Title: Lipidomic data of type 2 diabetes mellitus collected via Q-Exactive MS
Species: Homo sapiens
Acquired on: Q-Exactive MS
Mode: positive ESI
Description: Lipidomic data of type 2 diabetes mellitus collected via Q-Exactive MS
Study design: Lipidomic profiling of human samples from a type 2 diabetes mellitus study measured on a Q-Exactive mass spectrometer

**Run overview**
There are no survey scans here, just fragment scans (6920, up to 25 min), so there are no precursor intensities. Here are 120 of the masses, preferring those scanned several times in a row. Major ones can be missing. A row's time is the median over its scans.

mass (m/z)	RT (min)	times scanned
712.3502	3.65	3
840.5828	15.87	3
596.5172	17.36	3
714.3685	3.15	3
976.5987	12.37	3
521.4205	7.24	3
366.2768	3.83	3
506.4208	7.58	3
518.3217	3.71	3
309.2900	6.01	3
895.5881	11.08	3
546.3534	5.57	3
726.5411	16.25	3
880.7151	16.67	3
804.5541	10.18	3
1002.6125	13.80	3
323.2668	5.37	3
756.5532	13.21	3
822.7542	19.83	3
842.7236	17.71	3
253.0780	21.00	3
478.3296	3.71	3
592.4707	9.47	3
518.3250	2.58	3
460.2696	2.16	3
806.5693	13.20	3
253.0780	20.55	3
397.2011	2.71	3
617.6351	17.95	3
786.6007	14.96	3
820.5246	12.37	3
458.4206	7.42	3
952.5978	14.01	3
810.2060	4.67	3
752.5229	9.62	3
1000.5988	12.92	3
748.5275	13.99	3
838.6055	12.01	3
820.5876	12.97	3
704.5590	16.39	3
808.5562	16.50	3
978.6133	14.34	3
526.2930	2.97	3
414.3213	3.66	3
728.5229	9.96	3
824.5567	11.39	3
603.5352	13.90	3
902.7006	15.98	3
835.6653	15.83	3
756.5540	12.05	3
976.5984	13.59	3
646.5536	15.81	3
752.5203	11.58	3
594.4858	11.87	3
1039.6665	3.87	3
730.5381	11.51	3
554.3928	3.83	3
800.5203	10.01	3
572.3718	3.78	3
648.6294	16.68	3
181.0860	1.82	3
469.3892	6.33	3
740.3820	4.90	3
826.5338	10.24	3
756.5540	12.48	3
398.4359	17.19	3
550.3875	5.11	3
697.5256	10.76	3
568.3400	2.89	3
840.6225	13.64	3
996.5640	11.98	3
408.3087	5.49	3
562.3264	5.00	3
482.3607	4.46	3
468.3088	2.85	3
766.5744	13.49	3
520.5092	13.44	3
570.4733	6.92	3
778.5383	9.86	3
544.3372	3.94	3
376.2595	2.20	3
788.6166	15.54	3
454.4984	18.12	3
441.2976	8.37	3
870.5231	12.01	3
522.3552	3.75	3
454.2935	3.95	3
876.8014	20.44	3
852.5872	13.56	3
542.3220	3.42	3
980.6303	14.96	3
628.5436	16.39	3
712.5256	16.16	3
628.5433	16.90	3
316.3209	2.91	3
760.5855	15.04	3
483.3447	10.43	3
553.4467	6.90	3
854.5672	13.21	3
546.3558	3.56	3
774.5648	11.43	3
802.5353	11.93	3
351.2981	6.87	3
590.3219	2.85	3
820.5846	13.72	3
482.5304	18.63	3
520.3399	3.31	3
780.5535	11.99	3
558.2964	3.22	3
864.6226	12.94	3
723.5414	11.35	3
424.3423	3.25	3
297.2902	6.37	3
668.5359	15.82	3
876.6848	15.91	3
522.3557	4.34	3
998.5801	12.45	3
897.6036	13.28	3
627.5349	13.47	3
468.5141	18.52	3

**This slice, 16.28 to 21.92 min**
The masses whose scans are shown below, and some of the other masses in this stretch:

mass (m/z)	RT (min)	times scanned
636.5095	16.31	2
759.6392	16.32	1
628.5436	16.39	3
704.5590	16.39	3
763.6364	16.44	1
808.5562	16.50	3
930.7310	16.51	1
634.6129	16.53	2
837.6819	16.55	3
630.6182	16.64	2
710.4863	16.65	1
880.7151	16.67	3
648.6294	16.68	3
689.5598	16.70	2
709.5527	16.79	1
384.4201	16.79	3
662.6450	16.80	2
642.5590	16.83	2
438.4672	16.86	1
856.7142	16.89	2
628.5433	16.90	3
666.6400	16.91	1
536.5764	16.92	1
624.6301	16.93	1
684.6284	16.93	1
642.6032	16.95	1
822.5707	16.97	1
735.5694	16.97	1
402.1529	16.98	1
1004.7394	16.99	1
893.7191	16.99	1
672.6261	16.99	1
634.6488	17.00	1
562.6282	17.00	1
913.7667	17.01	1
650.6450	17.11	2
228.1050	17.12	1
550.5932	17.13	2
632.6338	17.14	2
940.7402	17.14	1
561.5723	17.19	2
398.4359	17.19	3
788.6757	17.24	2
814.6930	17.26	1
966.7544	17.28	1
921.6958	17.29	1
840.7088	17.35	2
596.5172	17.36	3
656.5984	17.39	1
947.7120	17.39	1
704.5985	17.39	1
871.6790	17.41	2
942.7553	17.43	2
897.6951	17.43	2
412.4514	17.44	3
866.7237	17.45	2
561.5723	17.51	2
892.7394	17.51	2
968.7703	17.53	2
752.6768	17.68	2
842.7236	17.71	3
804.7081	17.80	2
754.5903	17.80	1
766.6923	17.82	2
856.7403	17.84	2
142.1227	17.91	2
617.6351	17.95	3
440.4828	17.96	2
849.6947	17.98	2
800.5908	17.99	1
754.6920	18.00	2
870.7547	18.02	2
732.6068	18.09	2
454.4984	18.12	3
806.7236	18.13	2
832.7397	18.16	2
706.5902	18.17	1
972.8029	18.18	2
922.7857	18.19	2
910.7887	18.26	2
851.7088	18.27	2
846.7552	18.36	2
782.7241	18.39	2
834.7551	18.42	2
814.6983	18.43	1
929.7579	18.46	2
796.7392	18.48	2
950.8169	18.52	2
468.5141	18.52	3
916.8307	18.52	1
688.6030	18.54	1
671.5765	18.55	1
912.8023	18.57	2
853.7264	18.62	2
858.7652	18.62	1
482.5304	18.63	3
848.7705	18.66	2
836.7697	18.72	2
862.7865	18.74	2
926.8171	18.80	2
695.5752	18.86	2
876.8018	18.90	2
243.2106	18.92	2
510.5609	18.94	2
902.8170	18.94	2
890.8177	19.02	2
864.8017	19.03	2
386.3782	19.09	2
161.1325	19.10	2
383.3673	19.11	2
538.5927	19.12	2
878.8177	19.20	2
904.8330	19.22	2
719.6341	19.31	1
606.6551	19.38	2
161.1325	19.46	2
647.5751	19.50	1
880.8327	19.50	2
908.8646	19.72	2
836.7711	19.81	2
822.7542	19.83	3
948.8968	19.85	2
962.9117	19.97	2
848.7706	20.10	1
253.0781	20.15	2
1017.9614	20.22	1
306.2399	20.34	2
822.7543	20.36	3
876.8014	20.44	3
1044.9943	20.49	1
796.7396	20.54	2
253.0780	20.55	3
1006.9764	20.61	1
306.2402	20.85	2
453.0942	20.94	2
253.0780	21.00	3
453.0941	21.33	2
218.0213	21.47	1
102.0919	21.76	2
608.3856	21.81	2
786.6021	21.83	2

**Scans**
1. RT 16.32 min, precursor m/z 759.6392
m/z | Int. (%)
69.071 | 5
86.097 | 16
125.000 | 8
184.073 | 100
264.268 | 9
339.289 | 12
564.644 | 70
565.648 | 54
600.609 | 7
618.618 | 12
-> Ion formula C43H88N2O6P+; adduct and structure open.

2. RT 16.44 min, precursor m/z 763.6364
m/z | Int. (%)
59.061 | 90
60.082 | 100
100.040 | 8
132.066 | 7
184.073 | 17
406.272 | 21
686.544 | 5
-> Low-mass fragments fit 132.066 C5H10NO3+, 100.040 C4H6NO2+. Formula: undetermined. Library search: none.

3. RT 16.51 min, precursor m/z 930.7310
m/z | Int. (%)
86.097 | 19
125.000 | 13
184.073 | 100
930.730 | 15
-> Likely the lipid PC O-48:7 (C56H100NO7P, [M+H]+).
Peaks:
86.097 C5H12N+
125.000 C2H6O4P+
184.073 C5H15NO4P+
930.730 C56H101NO7P+ (precursor)

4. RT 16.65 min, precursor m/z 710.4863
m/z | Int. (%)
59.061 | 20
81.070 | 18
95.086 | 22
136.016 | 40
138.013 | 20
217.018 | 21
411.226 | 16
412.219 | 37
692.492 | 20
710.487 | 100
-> Low-mass fragments fit 95.086 C7H11+, 81.070 C6H9+, 59.061 C2H7N2+. Formula: undetermined. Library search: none.

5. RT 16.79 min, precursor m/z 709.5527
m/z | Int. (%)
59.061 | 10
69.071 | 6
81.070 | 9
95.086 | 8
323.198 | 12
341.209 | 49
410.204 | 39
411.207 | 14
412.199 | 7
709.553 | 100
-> Low-mass fragments fit 95.086 C7H11+, 81.070 C6H9+, 69.071 C5H9+. Formula: undetermined. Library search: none.

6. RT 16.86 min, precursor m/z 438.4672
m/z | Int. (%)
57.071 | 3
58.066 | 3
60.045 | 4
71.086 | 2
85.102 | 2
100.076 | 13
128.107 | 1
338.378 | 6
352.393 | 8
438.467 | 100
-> C29H60NO+; most likely C29H59NO as [M+H]+. No structure assigned.
Peaks:
57.071 C4H9+
58.066 C3H8N+
60.045 C2H6NO+
71.086 C5H11+
85.102 C6H13+
100.076 C5H10NO+
128.107 C7H14NO+
438.467 C29H60NO+ (precursor)

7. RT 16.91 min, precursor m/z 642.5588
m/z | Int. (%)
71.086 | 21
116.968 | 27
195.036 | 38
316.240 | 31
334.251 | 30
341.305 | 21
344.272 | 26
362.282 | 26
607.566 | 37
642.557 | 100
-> Low-mass fragments fit 71.086 C5H11+. Formula: undetermined. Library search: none.

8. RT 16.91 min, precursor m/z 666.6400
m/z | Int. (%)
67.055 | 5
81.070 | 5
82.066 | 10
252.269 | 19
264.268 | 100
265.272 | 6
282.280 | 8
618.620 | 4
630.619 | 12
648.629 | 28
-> A weak lead: Cer 42:1;O3, C42H83NO4, [M+H]+.

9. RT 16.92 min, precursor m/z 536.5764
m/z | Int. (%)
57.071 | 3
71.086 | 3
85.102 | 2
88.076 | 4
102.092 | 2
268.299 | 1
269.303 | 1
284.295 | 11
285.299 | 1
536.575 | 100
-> C36H74NO+; most likely C36H73NO as [M+H]+. No structure assigned.

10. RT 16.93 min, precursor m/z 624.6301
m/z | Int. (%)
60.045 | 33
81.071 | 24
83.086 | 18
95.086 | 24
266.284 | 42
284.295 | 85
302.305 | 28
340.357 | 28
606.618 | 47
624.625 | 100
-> Low-mass fragments fit 95.086 C7H11+, 83.086 C6H11+, 81.071 C6H9+. Formula: undetermined. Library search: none.

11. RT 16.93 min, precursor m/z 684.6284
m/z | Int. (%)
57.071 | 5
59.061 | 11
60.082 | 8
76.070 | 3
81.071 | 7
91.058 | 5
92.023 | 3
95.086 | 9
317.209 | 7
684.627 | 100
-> Low-mass fragments fit 95.086 C7H11+, 81.071 C6H9+. Formula: undetermined. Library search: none.

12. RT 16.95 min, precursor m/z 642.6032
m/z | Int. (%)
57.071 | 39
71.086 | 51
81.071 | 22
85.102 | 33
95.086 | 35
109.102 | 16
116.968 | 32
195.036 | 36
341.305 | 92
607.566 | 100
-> Ion formula C39H80NO5+; adduct and structure open.

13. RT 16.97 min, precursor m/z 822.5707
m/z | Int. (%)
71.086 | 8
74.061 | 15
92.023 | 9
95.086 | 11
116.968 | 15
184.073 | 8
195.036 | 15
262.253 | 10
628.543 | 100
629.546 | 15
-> Low-mass fragments fit 95.086 C7H11+, 74.061 C3H8NO+, 71.086 C5H11+. Formula: undetermined. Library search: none.

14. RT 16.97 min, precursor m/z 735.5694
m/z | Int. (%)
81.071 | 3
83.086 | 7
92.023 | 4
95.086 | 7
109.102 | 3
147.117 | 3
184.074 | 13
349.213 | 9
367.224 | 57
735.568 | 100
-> Low-mass fragments fit 147.117 C11H15+, 109.102 C8H13+, 95.086 C7H11+, 83.086 C6H11+, 81.071 C6H9+. Formula: undetermined. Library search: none.

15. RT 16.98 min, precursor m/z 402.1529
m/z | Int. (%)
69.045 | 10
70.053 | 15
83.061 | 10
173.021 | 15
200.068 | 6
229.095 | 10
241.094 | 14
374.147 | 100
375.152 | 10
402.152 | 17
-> Low-mass fragments fit 83.061 C4H7N2+, 69.045 C3H5N2+. Formula: undetermined. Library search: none.

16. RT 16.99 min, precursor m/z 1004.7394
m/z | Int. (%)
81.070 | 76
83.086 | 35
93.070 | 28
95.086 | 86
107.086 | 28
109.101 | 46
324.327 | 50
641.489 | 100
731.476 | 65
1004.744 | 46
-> Low-mass fragments fit 109.101 C8H13+, 107.086 C8H11+, 95.086 C7H11+, 93.070 C7H9+, 83.086 C6H11+, 81.070 C6H9+. Formula: undetermined. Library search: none.

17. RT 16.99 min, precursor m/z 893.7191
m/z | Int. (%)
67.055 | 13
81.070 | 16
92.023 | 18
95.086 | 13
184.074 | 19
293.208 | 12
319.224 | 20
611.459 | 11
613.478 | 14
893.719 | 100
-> Low-mass fragments fit 95.086 C7H11+, 81.070 C6H9+, 67.055 C5H7+. Formula: undetermined. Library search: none.

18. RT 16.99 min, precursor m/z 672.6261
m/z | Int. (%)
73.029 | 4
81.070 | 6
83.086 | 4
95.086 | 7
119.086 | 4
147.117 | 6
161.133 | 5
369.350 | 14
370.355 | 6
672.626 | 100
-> Ion formula probably C42H83NNaO3+. Another ion of the same compound would help confirm this.
Peaks:
73.029 C3H5O2+
81.070 C6H9+
83.086 C6H11+
95.086 C7H11+
119.086 C9H11+
147.117 C11H15+
161.133 C12H17+
672.626 C42H83NNaO3+ (precursor)

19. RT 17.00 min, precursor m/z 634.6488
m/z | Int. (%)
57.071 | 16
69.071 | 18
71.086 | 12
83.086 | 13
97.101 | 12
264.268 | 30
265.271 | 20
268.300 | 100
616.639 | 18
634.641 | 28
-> Ion formula C42H84NO2+; adduct and structure open.

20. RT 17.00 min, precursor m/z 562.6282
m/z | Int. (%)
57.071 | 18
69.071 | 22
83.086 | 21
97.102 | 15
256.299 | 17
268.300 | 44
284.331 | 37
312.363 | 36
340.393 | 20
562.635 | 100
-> Tentative formulas, best first: C39H80N+ 0.51. If C39H80N+: fragments: 312.363 C21H46N+, 284.331 C19H42N+, 268.300 C18H38N+, 97.102 C7H13+, 83.086 C6H11+, 69.071 C5H9+, 57.071 C4H9+. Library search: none.

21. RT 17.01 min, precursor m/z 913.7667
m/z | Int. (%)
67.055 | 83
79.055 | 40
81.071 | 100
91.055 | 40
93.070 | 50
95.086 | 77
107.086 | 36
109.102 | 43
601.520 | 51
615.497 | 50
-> Ion formula probably C57H102NO7+.

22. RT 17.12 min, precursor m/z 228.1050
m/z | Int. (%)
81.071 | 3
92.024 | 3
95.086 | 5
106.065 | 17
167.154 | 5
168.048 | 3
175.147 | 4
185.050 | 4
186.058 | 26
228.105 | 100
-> Precursor loses C3H6 to 186.058. Low-mass fragments fit 106.065 C7H8N+, 95.086 C7H11+, 81.071 C6H9+. Formula: undetermined. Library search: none.

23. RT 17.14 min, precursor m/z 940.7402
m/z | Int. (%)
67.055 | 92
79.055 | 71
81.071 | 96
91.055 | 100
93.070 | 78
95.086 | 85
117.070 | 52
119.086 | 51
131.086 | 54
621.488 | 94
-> Ion formula probably C61H98NO6+.
Peaks:
67.055 C5H7+
79.055 C6H7+
81.071 C6H9+
91.055 C7H7+
93.070 C7H9+
95.086 C7H11+
117.070 C9H9+
119.086 C9H11+
131.086 C10H11+

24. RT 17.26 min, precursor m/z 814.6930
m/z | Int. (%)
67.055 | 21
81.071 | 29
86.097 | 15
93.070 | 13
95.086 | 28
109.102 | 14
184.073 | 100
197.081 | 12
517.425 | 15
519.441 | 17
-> Low-mass fragments fit 109.102 C8H13+, 95.086 C7H11+, 93.070 C7H9+, 86.097 C5H12N+, 81.071 C6H9+, 67.055 C5H7+. Formula: undetermined. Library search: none.

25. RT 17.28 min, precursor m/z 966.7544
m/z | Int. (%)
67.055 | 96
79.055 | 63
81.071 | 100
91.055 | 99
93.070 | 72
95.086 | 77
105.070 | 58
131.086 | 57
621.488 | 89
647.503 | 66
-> Level 3: TG 60:13 | C63H96O6 | [M+NH4]+. Only the total of carbons and double bonds is known.
Peaks:
67.055 C5H7+
79.055 C6H7+
81.071 C6H9+
91.055 C7H7+
93.070 C7H9+
95.086 C7H11+
105.070 C8H9+
131.086 C10H11+
621.488 C41H65O4+
647.503 C43H67O4+

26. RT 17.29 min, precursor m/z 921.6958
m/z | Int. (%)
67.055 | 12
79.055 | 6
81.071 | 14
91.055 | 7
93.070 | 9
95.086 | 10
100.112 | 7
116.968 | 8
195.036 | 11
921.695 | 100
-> Ion formula probably C59H94NaO6+.
Peaks:
67.055 C5H7+
79.055 C6H7+
81.071 C6H9+
91.055 C7H7+
93.070 C7H9+
95.086 C7H11+
921.695 C59H94NaO6+ (precursor)

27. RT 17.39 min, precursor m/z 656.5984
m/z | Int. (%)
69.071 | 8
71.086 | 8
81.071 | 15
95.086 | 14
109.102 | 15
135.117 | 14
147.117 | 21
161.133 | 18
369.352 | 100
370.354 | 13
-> Tentative formulas, best first: C43H78NO3+ 0.81. If C43H78NO3+: peaks explained: 369.352 C27H45+, 161.133 C12H17+, 147.117 C11H15+, 135.117 C10H15+, 109.102 C8H13+, 95.086 C7H11+, 81.071 C6H9+, 71.086 C5H11+, 69.071 C5H9+. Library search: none.

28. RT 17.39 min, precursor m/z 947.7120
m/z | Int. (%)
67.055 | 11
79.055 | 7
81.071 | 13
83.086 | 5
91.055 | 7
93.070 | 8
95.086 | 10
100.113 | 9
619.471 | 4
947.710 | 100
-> Ion formula probably C61H96NaO6+.
Peaks:
67.055 C5H7+
79.055 C6H7+
81.071 C6H9+
83.086 C6H11+
91.055 C7H7+
93.070 C7H9+
95.086 C7H11+
619.471 C39H64NaO4+
947.710 C61H96NaO6+ (precursor)

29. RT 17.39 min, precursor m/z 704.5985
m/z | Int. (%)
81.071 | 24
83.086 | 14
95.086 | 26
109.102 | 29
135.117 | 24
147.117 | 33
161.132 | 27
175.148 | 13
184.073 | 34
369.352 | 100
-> Low-mass fragments fit 147.117 C11H15+, 109.102 C8H13+, 95.086 C7H11+, 81.071 C6H9+. Formula: undetermined. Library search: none.

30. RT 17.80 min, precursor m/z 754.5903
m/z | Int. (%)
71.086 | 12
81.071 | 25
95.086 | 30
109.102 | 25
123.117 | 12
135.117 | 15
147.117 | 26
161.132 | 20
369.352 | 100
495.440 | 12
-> Low-mass fragments fit 135.117 C10H15+, 123.117 C9H15+, 109.102 C8H13+, 95.086 C7H11+, 81.071 C6H9+, 71.086 C5H11+. Formula: undetermined. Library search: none.

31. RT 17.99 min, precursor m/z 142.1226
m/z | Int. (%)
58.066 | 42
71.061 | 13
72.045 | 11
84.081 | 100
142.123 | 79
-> C8H16NO+; most likely C8H15NO as [M+H]+. No structure assigned.
Peaks:
58.066 C3H8N+ (loss of C5H8O)
72.045 C3H6NO+ (loss of C5H10)
84.081 C5H10N+ (loss of C3H6O)
142.123 C8H16NO+ (precursor)

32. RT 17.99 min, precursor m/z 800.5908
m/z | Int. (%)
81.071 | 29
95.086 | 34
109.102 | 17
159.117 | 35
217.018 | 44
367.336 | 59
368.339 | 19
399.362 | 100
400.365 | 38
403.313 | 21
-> Low-mass fragments fit 109.102 C8H13+, 95.086 C7H11+, 81.071 C6H9+. Formula: undetermined. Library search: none.

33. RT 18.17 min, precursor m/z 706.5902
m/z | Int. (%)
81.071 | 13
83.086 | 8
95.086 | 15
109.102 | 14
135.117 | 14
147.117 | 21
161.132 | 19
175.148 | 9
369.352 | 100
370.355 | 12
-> Low-mass fragments fit 135.117 C10H15+, 109.102 C8H13+, 95.086 C7H11+, 83.086 C6H11+, 81.071 C6H9+. Formula: undetermined. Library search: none.

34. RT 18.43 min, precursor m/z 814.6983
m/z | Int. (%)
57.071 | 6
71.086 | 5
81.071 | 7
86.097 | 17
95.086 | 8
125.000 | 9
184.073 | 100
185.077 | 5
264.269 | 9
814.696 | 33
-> Low-mass fragments fit 95.086 C7H11+, 86.097 C5H12N+, 81.071 C6H9+. Formula: undetermined. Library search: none.

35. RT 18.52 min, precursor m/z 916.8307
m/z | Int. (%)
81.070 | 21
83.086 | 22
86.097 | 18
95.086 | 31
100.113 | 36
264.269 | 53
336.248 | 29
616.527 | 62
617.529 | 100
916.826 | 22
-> Low-mass fragments fit 100.113 C6H14N+, 95.086 C7H11+, 86.097 C5H12N+, 83.086 C6H11+, 81.070 C6H9+. Formula: undetermined. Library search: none.

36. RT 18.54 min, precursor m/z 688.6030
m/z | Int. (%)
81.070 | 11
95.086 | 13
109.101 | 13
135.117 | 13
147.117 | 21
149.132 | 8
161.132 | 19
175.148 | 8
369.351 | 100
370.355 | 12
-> CE 20:5, C47H74O2, [M+NH4]+; cholesteryl ester by its class-specific fragments. Double-bond position and branching are not determined.
Peaks:
81.070 C6H9+
95.086 C7H11+
109.101 C8H13+
135.117 C10H15+
147.117 C11H15+
149.132 C11H17+
161.132 C12H17+
175.148 C13H19+

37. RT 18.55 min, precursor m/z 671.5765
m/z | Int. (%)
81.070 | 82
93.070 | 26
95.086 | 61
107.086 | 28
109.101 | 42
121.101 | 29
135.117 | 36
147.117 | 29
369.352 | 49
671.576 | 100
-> Comes out with scan 36, and together they fit one molecule, C47H74O2, as [M+NH4]+ there and [M+H]+ here. A weak lead: CE 20:5, C47H74O2, [M+H]+. Another ion of the same compound would help confirm this.
Peaks:
81.070 C6H9+
93.070 C7H9+
95.086 C7H11+
107.086 C8H11+
109.101 C8H13+
121.101 C9H13+
135.117 C10H15+
147.117 C11H15+
369.352 C27H45+
671.576 C47H75O2+ (precursor)

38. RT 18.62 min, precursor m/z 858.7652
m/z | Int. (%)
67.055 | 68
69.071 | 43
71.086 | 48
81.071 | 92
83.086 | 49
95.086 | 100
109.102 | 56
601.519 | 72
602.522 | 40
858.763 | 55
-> Ion formula probably C55H101O6+.

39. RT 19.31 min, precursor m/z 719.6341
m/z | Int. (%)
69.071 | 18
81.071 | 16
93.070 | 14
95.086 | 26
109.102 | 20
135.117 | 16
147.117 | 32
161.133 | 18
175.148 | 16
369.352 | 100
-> Tentatively CCCCCc1oc(CCCCCCCCCCC(=O)OC2CCC3(C)C(=CCC4C3CCC3(C)C(C(C)CCCC(C)C)CCC43)C2)c(C)c1C or a related isomer (C49H82O3, [M+H]+). Likely class: Steroids and steroid derivatives.
Structure candidates for C49H82O3 [M+H]+, most likely first:
CCCCCc1oc(CCCCCCCCCCC(=O)OC2CCC3(C)C(=CCC4C3CCC3(C)C(C(C)CCCC(C)C)CCC43)C2)c(C)c1C (22%)
CCCc1oc(CCCCCCCCCCCCC(=O)OC2CCC3(C)C(=CCC4C3CCC3(C)C(C(C)CCCC(C)C)CCC43)C2)c(C)c1C (11%)
none of these (67%)
Peaks:
69.071 C5H9+
81.071 C6H9+
93.070 C7H9+
95.086 C7H11+
109.102 C8H13+
135.117 C10H15+
147.117 C11H15+
161.133 C12H17+
175.148 C13H19+
369.352 C27H45+

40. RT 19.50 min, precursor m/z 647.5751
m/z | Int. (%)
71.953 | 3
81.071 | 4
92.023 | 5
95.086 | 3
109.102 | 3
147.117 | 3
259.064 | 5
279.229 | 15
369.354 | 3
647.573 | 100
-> Ion formula C43H76NaO2+; adduct and structure open. A better scan would help confirm this.

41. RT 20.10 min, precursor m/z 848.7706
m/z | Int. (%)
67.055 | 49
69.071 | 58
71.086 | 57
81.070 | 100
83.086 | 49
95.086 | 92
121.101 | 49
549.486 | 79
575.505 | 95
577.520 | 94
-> Ion formula C53H102NO6+; adduct and structure open.
Peaks:
67.055 C5H7+
69.071 C5H9+
71.086 C5H11+
81.070 C6H9+
83.086 C6H11+
95.086 C7H11+
121.101 C9H13+
575.505 C37H67O4+
577.520 C37H69O4+

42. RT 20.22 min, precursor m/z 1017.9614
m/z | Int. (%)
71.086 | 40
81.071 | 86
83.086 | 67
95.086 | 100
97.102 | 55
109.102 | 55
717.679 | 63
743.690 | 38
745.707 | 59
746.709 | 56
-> Ion formula probably C65H126NO6+.

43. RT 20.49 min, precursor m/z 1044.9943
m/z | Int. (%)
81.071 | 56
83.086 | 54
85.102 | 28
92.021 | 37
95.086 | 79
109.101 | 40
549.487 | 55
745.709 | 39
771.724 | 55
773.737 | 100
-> Ion formula C67H130NO6+; adduct and structure open. Likely class: Glycerolipids.
Peaks:
81.071 C6H9+
83.086 C6H11+
85.102 C6H13+
95.086 C7H11+
109.101 C8H13+
745.709 C49H93O4+
771.724 C51H95O4+

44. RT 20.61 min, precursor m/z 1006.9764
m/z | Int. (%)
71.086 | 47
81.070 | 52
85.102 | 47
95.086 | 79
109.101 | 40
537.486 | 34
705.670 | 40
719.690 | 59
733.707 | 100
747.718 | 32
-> Ion formula C64H128NO6+; adduct and structure open. Likely class: Glycerolipids.
Peaks:
71.086 C5H11+
81.070 C6H9+
85.102 C6H13+
95.086 C7H11+
109.101 C8H13+

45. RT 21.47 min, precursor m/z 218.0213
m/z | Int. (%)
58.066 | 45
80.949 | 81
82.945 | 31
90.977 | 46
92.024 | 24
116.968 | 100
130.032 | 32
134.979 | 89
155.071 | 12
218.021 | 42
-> Reads as inorganic or metal-containing ion.

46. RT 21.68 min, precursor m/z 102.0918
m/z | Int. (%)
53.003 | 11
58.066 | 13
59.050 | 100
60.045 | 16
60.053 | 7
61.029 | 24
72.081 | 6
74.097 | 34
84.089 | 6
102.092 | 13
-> Ion formula probably C5H12NO+.
Peaks:
58.066 C3H8N+ (loss of C2H4O)
59.050 C3H7O+ (loss of C2H5N)
60.045 C2H6NO+ (loss of C3H6)
72.081 C4H10N+ (loss of CH2O)
74.097 C4H12N+ (loss of CO)
102.092 C5H12NO+ (precursor)

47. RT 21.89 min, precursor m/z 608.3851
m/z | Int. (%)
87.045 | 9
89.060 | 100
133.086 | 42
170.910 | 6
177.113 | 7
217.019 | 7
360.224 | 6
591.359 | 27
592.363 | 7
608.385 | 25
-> Formula C26H54O14, ion [M+NH4]+. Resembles HO-PEG13-OH (OCCOCCOCCOCCOCCOCCOCCOCCOCCOCCOCCOCCOCCO) but not peak for peak; possibly an isomer.
Peaks:
87.045 C4H7O2+
89.060 C4H9O2+
133.086 C6H13O3+
177.113 C8H17O4+
608.385 C26H58NO14+ (precursor)

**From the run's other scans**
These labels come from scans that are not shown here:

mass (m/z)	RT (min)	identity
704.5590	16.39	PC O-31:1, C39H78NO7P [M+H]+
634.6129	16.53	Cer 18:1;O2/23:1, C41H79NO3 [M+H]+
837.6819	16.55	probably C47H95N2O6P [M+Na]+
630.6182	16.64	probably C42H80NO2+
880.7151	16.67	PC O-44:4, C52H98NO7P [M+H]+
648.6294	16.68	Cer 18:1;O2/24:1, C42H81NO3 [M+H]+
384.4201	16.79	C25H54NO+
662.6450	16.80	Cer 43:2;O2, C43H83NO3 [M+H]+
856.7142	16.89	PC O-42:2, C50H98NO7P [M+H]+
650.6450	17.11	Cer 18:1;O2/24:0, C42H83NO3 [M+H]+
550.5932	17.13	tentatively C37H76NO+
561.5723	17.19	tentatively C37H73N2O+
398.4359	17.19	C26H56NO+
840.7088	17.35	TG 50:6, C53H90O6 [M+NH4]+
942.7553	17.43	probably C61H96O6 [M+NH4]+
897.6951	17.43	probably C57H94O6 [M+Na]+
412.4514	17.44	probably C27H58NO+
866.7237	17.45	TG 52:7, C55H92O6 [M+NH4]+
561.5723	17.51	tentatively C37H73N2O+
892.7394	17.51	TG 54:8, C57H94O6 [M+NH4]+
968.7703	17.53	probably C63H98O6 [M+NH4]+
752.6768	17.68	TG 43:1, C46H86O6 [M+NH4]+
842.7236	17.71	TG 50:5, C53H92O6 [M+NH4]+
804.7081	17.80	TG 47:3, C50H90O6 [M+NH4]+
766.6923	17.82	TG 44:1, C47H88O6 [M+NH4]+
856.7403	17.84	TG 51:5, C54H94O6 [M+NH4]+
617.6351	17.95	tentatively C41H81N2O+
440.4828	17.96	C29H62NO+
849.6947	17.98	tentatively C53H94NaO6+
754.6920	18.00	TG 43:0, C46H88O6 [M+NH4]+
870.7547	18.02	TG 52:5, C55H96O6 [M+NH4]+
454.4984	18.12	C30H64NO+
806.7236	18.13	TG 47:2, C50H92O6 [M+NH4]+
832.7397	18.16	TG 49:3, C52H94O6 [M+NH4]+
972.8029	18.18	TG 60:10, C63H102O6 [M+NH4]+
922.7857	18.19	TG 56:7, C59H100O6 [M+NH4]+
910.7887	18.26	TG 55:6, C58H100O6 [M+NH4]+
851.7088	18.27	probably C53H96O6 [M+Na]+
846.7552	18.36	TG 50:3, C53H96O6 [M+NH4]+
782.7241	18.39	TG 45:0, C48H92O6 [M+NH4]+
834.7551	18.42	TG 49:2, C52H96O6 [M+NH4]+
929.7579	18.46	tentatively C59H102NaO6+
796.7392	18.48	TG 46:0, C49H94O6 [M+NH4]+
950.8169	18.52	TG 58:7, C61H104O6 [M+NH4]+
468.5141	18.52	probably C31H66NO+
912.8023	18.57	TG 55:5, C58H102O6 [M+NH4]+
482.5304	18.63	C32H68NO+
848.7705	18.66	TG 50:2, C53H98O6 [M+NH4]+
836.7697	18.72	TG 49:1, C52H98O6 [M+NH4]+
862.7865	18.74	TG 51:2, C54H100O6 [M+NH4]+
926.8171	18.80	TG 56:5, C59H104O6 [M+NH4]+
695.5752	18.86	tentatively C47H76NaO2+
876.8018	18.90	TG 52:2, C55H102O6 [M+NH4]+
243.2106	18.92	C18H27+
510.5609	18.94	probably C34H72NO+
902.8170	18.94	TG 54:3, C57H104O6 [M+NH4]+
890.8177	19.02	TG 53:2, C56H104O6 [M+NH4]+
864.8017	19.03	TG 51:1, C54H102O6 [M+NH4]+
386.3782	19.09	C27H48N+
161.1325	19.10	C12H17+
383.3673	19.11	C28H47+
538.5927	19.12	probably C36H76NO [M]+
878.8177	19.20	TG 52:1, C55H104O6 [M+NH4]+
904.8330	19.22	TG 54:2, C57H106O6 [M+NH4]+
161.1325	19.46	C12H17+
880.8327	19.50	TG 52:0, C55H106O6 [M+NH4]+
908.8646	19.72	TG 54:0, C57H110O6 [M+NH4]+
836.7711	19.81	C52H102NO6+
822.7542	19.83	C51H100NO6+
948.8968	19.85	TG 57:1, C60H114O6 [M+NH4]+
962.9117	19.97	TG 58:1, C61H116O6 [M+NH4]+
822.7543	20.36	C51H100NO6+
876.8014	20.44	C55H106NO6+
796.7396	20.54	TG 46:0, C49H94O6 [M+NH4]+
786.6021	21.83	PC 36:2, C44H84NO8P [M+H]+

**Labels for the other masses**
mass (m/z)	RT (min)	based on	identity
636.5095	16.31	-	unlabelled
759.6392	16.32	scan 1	probably C43H88N2O6P+
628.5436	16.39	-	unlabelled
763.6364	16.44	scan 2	unlabelled
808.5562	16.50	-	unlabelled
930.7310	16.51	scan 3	likely PC O-48:7, C56H100NO7P [M+H]+
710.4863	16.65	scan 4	unlabelled
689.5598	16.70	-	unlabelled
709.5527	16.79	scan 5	unlabelled
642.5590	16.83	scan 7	unlabelled
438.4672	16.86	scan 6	probably C29H59NO [M+H]+
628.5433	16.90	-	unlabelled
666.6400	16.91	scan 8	tentatively Cer 42:1;O3, C42H83NO4 [M+H]+
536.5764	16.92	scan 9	probably C36H73NO [M+H]+
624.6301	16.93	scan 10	unlabelled
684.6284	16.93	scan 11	unlabelled
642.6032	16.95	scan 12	probably C39H80NO5+
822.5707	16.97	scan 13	unlabelled
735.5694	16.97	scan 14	unlabelled
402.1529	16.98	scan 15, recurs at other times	unlabelled (perhaps background, or a peak's tail)
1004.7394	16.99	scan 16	unlabelled
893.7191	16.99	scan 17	unlabelled
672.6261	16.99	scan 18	tentatively C42H83NNaO3+
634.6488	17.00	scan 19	probably C42H84NO2+
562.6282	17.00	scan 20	unlabelled
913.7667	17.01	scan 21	perhaps an isotope peak of C57H102NO7+
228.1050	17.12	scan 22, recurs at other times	unlabelled (perhaps background, or a peak's tail)
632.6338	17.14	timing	probably [M+H-H2O]+ of the molecule that gives 650.6450 (Cer 18:1;O2/24:0)
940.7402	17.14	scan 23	tentatively C61H98NO6+
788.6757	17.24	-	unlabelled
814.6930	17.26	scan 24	unlabelled
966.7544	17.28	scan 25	TG 60:13, C63H96O6 [M+NH4]+
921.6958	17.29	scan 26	tentatively C59H94NaO6+
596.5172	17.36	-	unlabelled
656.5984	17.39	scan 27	unlabelled
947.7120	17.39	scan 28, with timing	probably [M+Na]+ of the molecule that gives 942.7553 (C61H96O6)
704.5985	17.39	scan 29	unlabelled
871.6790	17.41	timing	probably [M+Na]+ of the molecule that gives 866.7237 (TG 52:7)
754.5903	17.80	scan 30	unlabelled
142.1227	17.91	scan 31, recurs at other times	probably C8H15NO [M+H]+ (perhaps background, or a peak's tail)
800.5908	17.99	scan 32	unlabelled
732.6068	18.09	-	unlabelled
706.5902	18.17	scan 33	unlabelled
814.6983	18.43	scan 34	unlabelled
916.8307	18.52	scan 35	unlabelled
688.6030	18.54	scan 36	CE 20:5, C47H74O2 [M+NH4]+
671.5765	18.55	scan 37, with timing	probably [M+H]+ of the molecule that gives 688.6030 (CE 20:5)
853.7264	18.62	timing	probably [M+Na]+ of the molecule that gives 848.7705 (TG 50:2)
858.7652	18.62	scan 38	perhaps an isotope peak of C55H101O6+
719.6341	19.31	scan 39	tentatively CCCCCc1oc(CCCCCCCCCCC(=O)OC2CCC3(C)C(=CCC4C3CCC3(C)C(C(C)CCCC(C)C)CCC43)C2)c(C)c1C or an isomer, C49H82O3 [M+H]+
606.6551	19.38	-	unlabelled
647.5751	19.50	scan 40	probably C43H76NaO2+
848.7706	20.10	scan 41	C53H102NO6+
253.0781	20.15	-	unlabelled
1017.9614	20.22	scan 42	perhaps an isotope peak of C65H126NO6+
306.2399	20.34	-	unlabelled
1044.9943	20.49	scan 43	C67H130NO6+
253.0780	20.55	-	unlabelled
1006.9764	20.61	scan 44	C64H128NO6+
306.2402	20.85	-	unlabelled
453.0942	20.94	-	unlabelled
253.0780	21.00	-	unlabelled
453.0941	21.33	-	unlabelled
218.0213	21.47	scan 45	probably an inorganic or metal-containing ion
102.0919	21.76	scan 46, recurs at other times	tentatively C5H12NO+ (perhaps background, or a peak's tail)
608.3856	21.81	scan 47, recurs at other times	tentatively HO-PEG13-OH or an isomer, C26H54O14 [M+NH4]+, usually a lab contaminant (perhaps background, or a peak's tail)

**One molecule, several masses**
- At 17.11 min, 2 masses probably come from one molecule, Cer 18:1;O2/24:0 (C42H83NO3): 650.6450 [M+H]+ and 632.6338 [M+H-H2O]+.
- At 17.43 min, 2 masses probably come from one molecule, C61H96O6: 942.7553 [M+NH4]+ and 947.7120 [M+Na]+.
- At 17.45 min, 2 masses probably come from one molecule, TG 52:7 (C55H92O6): 866.7237 [M+NH4]+ and 871.6790 [M+Na]+.
- At 18.54 min, 2 masses probably come from one molecule, CE 20:5 (C47H74O2): 688.6030 [M+NH4]+ and 671.5765 [M+H]+.
- At 18.66 min, 2 masses probably come from one molecule, TG 50:2 (C53H98O6): 848.7705 [M+NH4]+ and 853.7264 [M+Na]+.